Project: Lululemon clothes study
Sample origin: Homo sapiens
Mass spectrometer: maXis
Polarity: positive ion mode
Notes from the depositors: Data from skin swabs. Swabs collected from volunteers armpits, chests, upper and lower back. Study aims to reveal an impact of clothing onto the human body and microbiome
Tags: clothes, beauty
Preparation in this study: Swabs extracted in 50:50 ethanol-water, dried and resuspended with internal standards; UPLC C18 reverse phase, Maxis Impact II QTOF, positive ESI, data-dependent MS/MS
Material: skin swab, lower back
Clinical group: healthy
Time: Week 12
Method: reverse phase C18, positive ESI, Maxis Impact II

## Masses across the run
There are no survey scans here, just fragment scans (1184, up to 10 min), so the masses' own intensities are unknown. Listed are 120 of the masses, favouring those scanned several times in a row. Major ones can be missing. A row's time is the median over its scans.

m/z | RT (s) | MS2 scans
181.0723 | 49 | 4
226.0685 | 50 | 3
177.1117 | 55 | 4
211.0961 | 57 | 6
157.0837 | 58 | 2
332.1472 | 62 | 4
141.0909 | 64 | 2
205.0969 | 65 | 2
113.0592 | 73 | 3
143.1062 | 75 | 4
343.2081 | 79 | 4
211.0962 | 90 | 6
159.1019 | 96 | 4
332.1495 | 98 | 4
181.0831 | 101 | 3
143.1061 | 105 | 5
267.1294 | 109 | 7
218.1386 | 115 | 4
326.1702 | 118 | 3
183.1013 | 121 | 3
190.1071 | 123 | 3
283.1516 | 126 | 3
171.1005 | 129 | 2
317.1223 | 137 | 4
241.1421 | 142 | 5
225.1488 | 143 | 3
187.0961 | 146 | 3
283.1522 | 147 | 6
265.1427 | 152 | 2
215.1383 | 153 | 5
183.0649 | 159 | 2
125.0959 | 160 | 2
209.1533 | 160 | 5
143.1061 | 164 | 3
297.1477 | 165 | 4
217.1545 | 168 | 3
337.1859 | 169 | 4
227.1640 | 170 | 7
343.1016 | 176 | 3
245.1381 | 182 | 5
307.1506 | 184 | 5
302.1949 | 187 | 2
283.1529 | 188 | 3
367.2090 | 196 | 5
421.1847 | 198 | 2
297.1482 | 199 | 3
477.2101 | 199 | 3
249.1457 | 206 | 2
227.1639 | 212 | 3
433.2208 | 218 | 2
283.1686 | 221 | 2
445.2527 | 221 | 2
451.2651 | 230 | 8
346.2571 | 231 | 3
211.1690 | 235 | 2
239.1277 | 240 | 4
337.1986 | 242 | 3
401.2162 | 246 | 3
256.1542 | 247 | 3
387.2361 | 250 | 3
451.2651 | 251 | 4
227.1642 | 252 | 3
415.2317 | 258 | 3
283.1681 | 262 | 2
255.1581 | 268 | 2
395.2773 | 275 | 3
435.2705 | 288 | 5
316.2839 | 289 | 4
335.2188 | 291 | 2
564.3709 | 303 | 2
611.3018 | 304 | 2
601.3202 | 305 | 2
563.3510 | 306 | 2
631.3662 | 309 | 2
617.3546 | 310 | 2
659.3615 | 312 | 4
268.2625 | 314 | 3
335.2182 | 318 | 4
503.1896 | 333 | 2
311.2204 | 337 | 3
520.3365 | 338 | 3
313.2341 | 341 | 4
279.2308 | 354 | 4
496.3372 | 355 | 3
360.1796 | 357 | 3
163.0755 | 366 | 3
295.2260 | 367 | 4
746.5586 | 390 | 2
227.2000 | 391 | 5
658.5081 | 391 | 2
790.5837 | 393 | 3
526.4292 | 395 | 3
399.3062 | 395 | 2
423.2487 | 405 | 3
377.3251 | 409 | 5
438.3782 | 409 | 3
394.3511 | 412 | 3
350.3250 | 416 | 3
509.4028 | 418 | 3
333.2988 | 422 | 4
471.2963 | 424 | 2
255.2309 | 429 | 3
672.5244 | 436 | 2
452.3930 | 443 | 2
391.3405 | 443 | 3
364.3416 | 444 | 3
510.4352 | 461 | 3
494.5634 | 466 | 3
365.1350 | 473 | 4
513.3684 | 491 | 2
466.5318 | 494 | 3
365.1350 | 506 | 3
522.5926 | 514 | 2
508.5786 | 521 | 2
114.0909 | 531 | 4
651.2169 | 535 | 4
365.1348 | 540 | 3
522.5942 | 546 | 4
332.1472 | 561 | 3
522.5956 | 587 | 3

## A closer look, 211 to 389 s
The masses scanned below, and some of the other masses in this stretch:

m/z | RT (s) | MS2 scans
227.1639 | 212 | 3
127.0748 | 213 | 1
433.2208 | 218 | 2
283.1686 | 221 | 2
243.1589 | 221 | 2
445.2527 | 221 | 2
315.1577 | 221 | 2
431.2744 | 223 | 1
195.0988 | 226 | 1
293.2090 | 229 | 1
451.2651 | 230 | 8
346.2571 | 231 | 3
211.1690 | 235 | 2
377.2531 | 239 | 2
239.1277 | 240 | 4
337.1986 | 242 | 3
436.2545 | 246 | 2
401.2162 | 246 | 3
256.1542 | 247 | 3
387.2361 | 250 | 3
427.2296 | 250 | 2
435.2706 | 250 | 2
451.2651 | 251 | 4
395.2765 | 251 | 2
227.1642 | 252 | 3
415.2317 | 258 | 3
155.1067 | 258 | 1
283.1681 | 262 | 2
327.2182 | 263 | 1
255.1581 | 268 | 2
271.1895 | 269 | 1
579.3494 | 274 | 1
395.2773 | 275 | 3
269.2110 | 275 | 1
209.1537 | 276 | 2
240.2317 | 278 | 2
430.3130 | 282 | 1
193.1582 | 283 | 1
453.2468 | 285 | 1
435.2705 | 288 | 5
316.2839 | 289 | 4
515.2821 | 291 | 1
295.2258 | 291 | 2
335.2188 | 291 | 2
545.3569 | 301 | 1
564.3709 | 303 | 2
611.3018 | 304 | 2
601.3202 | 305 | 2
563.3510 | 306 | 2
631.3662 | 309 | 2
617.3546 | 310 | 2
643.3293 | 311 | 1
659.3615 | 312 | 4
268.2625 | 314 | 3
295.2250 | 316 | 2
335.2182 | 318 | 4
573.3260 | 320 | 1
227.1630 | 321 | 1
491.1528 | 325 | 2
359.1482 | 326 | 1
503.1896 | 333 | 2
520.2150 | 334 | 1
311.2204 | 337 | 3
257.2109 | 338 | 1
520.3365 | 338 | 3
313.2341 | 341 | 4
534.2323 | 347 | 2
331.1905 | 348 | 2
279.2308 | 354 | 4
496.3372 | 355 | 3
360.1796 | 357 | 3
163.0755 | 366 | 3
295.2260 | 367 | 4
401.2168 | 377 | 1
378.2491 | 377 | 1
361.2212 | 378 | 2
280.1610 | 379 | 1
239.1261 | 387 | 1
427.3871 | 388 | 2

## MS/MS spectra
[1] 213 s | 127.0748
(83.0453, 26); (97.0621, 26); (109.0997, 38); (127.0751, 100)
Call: Tentative composition C7H11O2+. May be an in-source fragment.

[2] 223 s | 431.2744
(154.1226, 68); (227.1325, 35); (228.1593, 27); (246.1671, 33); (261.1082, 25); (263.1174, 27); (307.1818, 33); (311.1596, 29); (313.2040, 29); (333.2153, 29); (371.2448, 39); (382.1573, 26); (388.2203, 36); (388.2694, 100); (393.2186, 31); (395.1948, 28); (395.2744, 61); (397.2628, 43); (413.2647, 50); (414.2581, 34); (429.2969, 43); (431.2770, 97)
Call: Neutral losses: H2O to 413.2647, HNCO to 388.2694. Formula: undetermined. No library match.

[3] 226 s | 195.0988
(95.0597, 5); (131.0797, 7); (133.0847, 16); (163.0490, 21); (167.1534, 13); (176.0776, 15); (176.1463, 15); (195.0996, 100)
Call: Tentative composition C9H16NaO3+. A better scan would help confirm this.

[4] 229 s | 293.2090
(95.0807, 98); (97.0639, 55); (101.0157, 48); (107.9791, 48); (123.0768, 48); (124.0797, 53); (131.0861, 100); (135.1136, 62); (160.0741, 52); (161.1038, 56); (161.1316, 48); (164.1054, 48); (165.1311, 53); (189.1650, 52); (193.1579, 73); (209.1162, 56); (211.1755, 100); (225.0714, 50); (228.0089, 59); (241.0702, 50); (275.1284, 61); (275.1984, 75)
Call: Tentative composition C18H29O3+. A better scan would help confirm this. Much of the strong signal is not assigned to this ion.

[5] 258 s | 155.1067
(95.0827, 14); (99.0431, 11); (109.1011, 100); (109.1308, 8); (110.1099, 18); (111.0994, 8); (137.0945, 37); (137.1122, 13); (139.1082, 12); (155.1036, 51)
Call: Neutral losses: CH2O2 to 109.1011, C4H8 to 99.0431. Formula candidates: C9H15O2+ 0.92. Top candidate: [M+H]+ of C9H14O2. Under C9H15O2+: peaks explained: 137.0945 C9H13O+, 109.1011 C8H13+, 99.0431 C5H7O2+. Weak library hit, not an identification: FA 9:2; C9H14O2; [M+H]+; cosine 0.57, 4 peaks.

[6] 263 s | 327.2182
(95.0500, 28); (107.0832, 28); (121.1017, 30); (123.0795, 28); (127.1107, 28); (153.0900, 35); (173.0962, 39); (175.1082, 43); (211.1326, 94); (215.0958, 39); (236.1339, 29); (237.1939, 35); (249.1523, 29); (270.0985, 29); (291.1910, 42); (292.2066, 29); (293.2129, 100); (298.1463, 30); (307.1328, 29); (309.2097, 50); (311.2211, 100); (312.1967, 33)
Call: Neutral losses: H2O to 309.2097. Formula: undetermined. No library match.

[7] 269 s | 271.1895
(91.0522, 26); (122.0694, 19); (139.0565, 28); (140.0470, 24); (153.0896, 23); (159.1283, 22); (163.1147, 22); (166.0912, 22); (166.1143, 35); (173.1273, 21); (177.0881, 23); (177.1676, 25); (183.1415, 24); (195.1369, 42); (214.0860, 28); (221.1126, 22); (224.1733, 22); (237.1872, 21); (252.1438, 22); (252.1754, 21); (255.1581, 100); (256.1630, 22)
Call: Tentative composition C15H27O4+. This ion alone may not settle the call. Much of the strong signal is not assigned to this ion.

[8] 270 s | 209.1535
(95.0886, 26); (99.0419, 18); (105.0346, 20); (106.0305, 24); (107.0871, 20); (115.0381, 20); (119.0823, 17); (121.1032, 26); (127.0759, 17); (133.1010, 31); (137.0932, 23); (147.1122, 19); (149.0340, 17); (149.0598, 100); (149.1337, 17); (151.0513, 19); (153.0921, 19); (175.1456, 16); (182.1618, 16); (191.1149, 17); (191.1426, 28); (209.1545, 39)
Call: Ion C13H21O2+, likely [M+H]+ of C13H20O2; structure open. Much of the strong signal is not assigned to this ion.

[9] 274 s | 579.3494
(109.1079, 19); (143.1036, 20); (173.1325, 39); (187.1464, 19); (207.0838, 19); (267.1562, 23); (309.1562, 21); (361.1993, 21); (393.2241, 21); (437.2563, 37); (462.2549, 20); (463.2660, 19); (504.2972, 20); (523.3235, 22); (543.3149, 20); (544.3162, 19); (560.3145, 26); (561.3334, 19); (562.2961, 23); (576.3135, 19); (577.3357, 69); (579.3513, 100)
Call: Neutral losses: H2O + NH3 to 544.3162. Formula: undetermined. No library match.

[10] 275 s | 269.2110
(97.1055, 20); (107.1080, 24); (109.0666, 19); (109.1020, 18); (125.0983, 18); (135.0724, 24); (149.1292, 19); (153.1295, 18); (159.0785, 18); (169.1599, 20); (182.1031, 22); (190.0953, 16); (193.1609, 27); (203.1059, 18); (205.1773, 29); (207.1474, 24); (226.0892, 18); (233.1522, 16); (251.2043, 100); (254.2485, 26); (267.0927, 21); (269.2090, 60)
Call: Tentative composition C16H29O3+. Much of the strong signal is not assigned to this ion.

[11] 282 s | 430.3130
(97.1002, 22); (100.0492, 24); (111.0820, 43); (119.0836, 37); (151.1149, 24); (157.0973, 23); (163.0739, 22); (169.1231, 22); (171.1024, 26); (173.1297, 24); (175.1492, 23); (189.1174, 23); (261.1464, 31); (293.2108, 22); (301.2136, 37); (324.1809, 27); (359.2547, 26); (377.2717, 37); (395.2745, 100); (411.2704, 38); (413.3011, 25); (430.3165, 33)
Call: Neutral losses: H2O + NH3 to 395.2745. Small ions: 97.1002 C7H13+. Formula: undetermined. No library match.

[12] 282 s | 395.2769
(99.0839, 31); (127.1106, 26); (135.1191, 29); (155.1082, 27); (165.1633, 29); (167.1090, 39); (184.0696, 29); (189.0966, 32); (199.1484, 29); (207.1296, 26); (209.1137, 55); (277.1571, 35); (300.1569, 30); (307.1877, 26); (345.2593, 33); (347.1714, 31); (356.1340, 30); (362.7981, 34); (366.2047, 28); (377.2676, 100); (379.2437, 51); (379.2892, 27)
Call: Tentative composition C23H39O5+. A better scan would help confirm this. Much of the strong signal is not assigned to this ion.

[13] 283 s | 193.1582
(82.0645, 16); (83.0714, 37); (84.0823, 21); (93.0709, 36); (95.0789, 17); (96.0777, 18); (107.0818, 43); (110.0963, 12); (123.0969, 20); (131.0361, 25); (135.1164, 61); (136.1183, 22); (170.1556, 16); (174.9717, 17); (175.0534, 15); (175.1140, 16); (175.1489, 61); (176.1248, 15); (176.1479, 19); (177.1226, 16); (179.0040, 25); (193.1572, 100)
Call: Neutral losses: H2O to 175.1489. Small ions: 93.0709 C7H9+. Formula: undetermined. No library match.

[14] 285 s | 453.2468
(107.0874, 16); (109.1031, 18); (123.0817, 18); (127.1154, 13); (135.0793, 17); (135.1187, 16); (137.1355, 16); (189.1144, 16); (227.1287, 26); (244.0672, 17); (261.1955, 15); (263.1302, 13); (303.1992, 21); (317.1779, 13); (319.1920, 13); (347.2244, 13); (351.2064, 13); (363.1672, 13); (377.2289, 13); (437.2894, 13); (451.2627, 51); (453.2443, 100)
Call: Possibly a dimer of the ion at 227.1287. Small ions: 135.1187 C10H15+, 109.1031 C8H13+, 107.0874 C8H11+. Formula: undetermined. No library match.

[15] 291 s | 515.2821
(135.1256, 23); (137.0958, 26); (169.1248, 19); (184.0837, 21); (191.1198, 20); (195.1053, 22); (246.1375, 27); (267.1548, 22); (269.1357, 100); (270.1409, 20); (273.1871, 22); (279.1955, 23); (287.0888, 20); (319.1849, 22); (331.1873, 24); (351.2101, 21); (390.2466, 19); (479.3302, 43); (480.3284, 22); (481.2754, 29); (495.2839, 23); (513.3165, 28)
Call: Tentative composition C24H44NaO10+. This ion alone may not settle the call.

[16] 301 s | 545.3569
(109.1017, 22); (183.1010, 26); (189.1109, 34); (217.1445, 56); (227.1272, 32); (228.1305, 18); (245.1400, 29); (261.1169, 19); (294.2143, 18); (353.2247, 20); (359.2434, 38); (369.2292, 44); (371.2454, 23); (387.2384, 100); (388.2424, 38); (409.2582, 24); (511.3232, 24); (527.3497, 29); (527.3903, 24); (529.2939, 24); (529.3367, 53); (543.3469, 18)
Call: Neutral losses: H2O to 527.3497. Formula: undetermined. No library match.

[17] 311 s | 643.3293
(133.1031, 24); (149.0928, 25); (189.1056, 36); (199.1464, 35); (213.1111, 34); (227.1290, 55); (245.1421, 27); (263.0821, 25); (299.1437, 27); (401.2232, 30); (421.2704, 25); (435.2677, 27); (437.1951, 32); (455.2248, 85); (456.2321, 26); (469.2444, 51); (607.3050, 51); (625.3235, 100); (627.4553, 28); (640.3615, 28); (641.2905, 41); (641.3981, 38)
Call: Neutral losses: H2O to 625.3235, 2 H2O to 607.3050. Formula: undetermined. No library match.

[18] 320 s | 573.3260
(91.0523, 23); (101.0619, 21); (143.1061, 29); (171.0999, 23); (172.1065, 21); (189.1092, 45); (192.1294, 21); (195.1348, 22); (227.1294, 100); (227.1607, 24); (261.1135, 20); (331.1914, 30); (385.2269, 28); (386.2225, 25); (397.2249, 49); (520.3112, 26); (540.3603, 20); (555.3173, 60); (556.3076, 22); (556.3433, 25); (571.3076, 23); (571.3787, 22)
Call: Neutral losses: H2O to 555.3173. Formula: undetermined. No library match.

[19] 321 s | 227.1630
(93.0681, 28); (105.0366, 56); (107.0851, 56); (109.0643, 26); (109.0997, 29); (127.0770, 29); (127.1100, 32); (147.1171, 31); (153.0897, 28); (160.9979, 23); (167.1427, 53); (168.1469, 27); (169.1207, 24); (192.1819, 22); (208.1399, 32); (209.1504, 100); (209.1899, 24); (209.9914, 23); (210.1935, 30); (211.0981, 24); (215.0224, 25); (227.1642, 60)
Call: Tentative composition C13H23O3+. A better scan would help confirm this.

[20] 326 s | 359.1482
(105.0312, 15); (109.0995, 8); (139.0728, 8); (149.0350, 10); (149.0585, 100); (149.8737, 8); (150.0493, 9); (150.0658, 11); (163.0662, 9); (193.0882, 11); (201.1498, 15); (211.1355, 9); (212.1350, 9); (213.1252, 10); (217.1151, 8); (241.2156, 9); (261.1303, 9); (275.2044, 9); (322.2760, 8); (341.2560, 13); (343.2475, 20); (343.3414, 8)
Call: [M+H]+ of C20H22O6; best candidate, uncertain: Triethylene glycol dibenzoate, O=C(OCCOCCOCCOC(=O)c1ccccc1)c1ccccc1.
Ranked candidates for C20H22O6 [M+H]+:
  Triethylene glycol dibenzoate, O=C(OCCOCCOCCOC(=O)c1ccccc1)c1ccccc1, p=54%
  something else, p=46%
Fragment ions:
  213.1252 C15H17O+
  211.1355 C12H19O3+
  193.0882 C11H13O3+
  149.0585 C9H9O2+
  109.0995 C8H13+

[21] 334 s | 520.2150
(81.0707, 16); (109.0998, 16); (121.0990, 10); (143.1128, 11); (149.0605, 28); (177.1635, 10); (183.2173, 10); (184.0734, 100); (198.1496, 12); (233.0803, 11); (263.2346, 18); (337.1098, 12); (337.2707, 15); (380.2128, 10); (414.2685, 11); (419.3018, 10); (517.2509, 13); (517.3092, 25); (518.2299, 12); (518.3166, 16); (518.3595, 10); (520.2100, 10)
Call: Small ions: 81.0707 C6H9+. Formula: undetermined. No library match.

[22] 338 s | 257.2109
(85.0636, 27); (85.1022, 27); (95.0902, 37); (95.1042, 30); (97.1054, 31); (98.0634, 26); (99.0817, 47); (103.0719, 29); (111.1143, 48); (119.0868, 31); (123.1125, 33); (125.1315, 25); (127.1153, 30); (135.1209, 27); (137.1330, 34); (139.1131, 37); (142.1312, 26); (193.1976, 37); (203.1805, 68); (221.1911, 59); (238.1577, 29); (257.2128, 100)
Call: Tentative composition C15H29O3+. Much of the strong signal is not assigned to this ion.

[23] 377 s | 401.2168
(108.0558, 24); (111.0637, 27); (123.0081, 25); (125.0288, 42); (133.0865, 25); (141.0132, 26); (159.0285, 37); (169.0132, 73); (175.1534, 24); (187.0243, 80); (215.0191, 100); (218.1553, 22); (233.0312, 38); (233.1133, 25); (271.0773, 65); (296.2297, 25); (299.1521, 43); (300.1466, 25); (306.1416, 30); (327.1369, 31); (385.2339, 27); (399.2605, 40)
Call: Tentative composition C20H33O8+.

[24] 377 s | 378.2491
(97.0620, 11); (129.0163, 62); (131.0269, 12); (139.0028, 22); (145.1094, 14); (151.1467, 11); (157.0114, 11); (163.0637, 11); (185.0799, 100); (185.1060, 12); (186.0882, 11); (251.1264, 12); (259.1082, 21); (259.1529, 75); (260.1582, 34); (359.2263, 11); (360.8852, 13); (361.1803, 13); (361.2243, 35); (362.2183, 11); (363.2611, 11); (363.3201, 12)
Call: [M+NH4]+ of C18H32O7; best candidate, uncertain: Tributyl citrate, CCCCOC(=O)CC(O)(CC(=O)OCCCC)C(=O)OCCCC.
Ranked candidates for C18H32O7 [M+NH4]+:
  Tributyl citrate, CCCCOC(=O)CC(O)(CC(=O)OCCCC)C(=O)OCCCC, p=56%
  tris(2-methylpropyl) 2-hydroxypropane-1,2,3-tricarboxylate, CC(C)COC(=O)CC(O)(CC(=O)OCC(C)C)C(=O)OCC(C)C, p=12%
  CCCCOC(=O)CC(O)(CC(=O)OCC(C)C)C(=O)OCCCC, p=8%
  5-hexoxy-3-hexoxycarbonyl-3-hydroxy-5-oxopentanoic acid, CCCCCCOC(=O)CC(O)(CC(=O)O)C(=O)OCCCCCC, p=6%
  CCCCOC(=O)CC(O)(CC(=O)OCC(C)C)C(=O)OCC(C)C, p=5%
  something else, p=13%
Fragment ions:
  362.2183 C17H32NO7+
  361.2243 C18H33O7+
  259.1529 C13H23O5+
  185.0799 C9H13O4+
  157.0114 C6H5O5+
  151.1467 C11H19+

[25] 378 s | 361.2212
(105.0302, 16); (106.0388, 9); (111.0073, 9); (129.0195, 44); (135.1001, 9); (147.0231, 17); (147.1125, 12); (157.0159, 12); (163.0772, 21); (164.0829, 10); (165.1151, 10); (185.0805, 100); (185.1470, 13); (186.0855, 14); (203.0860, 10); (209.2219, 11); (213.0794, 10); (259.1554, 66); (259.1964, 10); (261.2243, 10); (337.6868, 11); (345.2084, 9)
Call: Comes out with scan 24, and together they fit one molecule, C18H32O7, as [M+NH4]+ there and [M+H]+ here. [M+H]+ of C18H32O7; best candidate, uncertain: Tributyl citrate, CCCCOC(=O)CC(O)(CC(=O)OCCCC)C(=O)OCCCC.
Ranked candidates for C18H32O7 [M+H]+:
  Tributyl citrate, CCCCOC(=O)CC(O)(CC(=O)OCCCC)C(=O)OCCCC, p=56%
  CCCCOC(=O)CC(O)(CC(=O)OCC(C)C)C(=O)OCCCC, p=11%
  tris(2-methylpropyl) 2-hydroxypropane-1,2,3-tricarboxylate, CC(C)COC(=O)CC(O)(CC(=O)OCC(C)C)C(=O)OCC(C)C, p=7%
  CCCCOC(=O)CC(O)(CC(=O)OCC(C)C)C(=O)OCC(C)C, p=4%
  something else, p=22%
Fragment ions:
  259.1554 C13H23O5+
  185.0805 C9H13O4+
  163.0772 C10H11O2+
  135.1001 C6H15O3+
  129.0195 C5H5O4+
  111.0073 C5H3O3+

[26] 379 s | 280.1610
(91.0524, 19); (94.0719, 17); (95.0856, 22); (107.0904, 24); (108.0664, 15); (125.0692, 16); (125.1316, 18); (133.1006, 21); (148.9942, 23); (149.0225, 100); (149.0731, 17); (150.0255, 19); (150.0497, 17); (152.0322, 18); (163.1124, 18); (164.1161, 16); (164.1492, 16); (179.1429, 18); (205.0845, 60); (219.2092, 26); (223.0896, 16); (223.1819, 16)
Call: The ion is C16H23O4+. What was isolated is the M+1 isotope of that ion.

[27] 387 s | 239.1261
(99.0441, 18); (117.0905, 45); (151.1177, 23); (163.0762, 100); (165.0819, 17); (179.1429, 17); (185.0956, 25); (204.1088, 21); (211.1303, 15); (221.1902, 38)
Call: Neutral losses: CO to 211.1303, 3 H2O to 185.0956. Formula: undetermined. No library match.

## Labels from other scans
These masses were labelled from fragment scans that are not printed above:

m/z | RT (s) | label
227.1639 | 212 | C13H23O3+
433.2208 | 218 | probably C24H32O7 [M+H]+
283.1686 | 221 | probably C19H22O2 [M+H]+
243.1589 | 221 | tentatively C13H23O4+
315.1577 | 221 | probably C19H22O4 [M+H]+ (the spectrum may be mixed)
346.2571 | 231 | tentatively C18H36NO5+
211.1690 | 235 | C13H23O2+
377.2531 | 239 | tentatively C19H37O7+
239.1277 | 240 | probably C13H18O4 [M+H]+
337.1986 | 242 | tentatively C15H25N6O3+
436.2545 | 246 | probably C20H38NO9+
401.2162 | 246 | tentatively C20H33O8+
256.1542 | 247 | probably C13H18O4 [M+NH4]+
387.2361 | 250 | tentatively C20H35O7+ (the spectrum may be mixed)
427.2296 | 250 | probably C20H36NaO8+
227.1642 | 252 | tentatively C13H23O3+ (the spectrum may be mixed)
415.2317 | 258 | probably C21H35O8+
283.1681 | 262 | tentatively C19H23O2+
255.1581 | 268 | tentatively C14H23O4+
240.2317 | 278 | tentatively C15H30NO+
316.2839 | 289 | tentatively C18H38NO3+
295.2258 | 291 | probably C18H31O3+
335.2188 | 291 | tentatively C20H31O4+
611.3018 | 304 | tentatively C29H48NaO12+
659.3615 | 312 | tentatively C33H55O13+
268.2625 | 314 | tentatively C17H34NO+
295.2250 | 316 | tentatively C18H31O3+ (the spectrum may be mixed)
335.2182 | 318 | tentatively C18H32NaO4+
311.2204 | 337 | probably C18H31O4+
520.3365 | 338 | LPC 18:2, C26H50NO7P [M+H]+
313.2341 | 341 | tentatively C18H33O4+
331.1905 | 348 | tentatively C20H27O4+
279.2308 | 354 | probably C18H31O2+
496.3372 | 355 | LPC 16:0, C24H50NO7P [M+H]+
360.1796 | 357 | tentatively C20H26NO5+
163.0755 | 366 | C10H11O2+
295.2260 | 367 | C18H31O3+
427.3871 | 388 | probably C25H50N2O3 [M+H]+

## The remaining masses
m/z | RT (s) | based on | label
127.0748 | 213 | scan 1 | tentatively C7H11O2+
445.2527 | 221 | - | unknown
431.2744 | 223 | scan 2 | unknown
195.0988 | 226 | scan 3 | tentatively C9H16NaO3+
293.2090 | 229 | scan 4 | tentatively C18H29O3+ (the spectrum may be mixed)
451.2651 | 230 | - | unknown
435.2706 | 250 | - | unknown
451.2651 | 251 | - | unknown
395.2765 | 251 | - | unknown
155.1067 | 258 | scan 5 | unknown
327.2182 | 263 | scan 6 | unknown
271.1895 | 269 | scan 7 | tentatively C15H27O4+ (the spectrum may be mixed)
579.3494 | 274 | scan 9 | unknown
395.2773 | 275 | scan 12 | tentatively C23H39O5+ (the spectrum may be mixed)
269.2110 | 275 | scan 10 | tentatively C16H29O3+ (the spectrum may be mixed)
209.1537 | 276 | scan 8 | probably C13H20O2 [M+H]+ (the spectrum may be mixed)
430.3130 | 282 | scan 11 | unknown
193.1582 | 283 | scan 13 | unknown
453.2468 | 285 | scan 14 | unknown
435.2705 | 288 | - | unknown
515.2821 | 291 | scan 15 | tentatively C24H44NaO10+
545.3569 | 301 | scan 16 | unknown
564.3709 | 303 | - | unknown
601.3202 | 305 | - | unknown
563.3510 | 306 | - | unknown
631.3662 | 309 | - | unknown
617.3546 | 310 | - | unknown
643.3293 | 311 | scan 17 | unknown
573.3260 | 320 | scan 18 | unknown
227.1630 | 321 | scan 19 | tentatively C13H23O3+
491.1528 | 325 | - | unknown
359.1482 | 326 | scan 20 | tentatively Triethylene glycol dibenzoate, C20H22O6 [M+H]+, usually a lab contaminant
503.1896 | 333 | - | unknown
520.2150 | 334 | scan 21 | unknown
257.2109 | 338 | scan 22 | tentatively C15H29O3+ (the spectrum may be mixed)
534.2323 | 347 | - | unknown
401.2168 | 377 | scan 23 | tentatively C20H33O8+
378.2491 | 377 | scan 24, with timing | probably [M+NH4]+ of the molecule that gives 361.2212 (tentatively Tributyl citrate), usually a lab contaminant
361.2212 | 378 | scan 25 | tentatively Tributyl citrate, C18H32O7 [M+H]+, usually a lab contaminant
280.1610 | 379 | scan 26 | perhaps an isotope peak of C16H23O4+
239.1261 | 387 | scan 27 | unknown

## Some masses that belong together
- At 378 s, 2 masses probably come from one molecule, tentatively Tributyl citrate (C18H32O7), usually a lab contaminant: 361.2212 [M+H]+ and 378.2491 [M+NH4]+.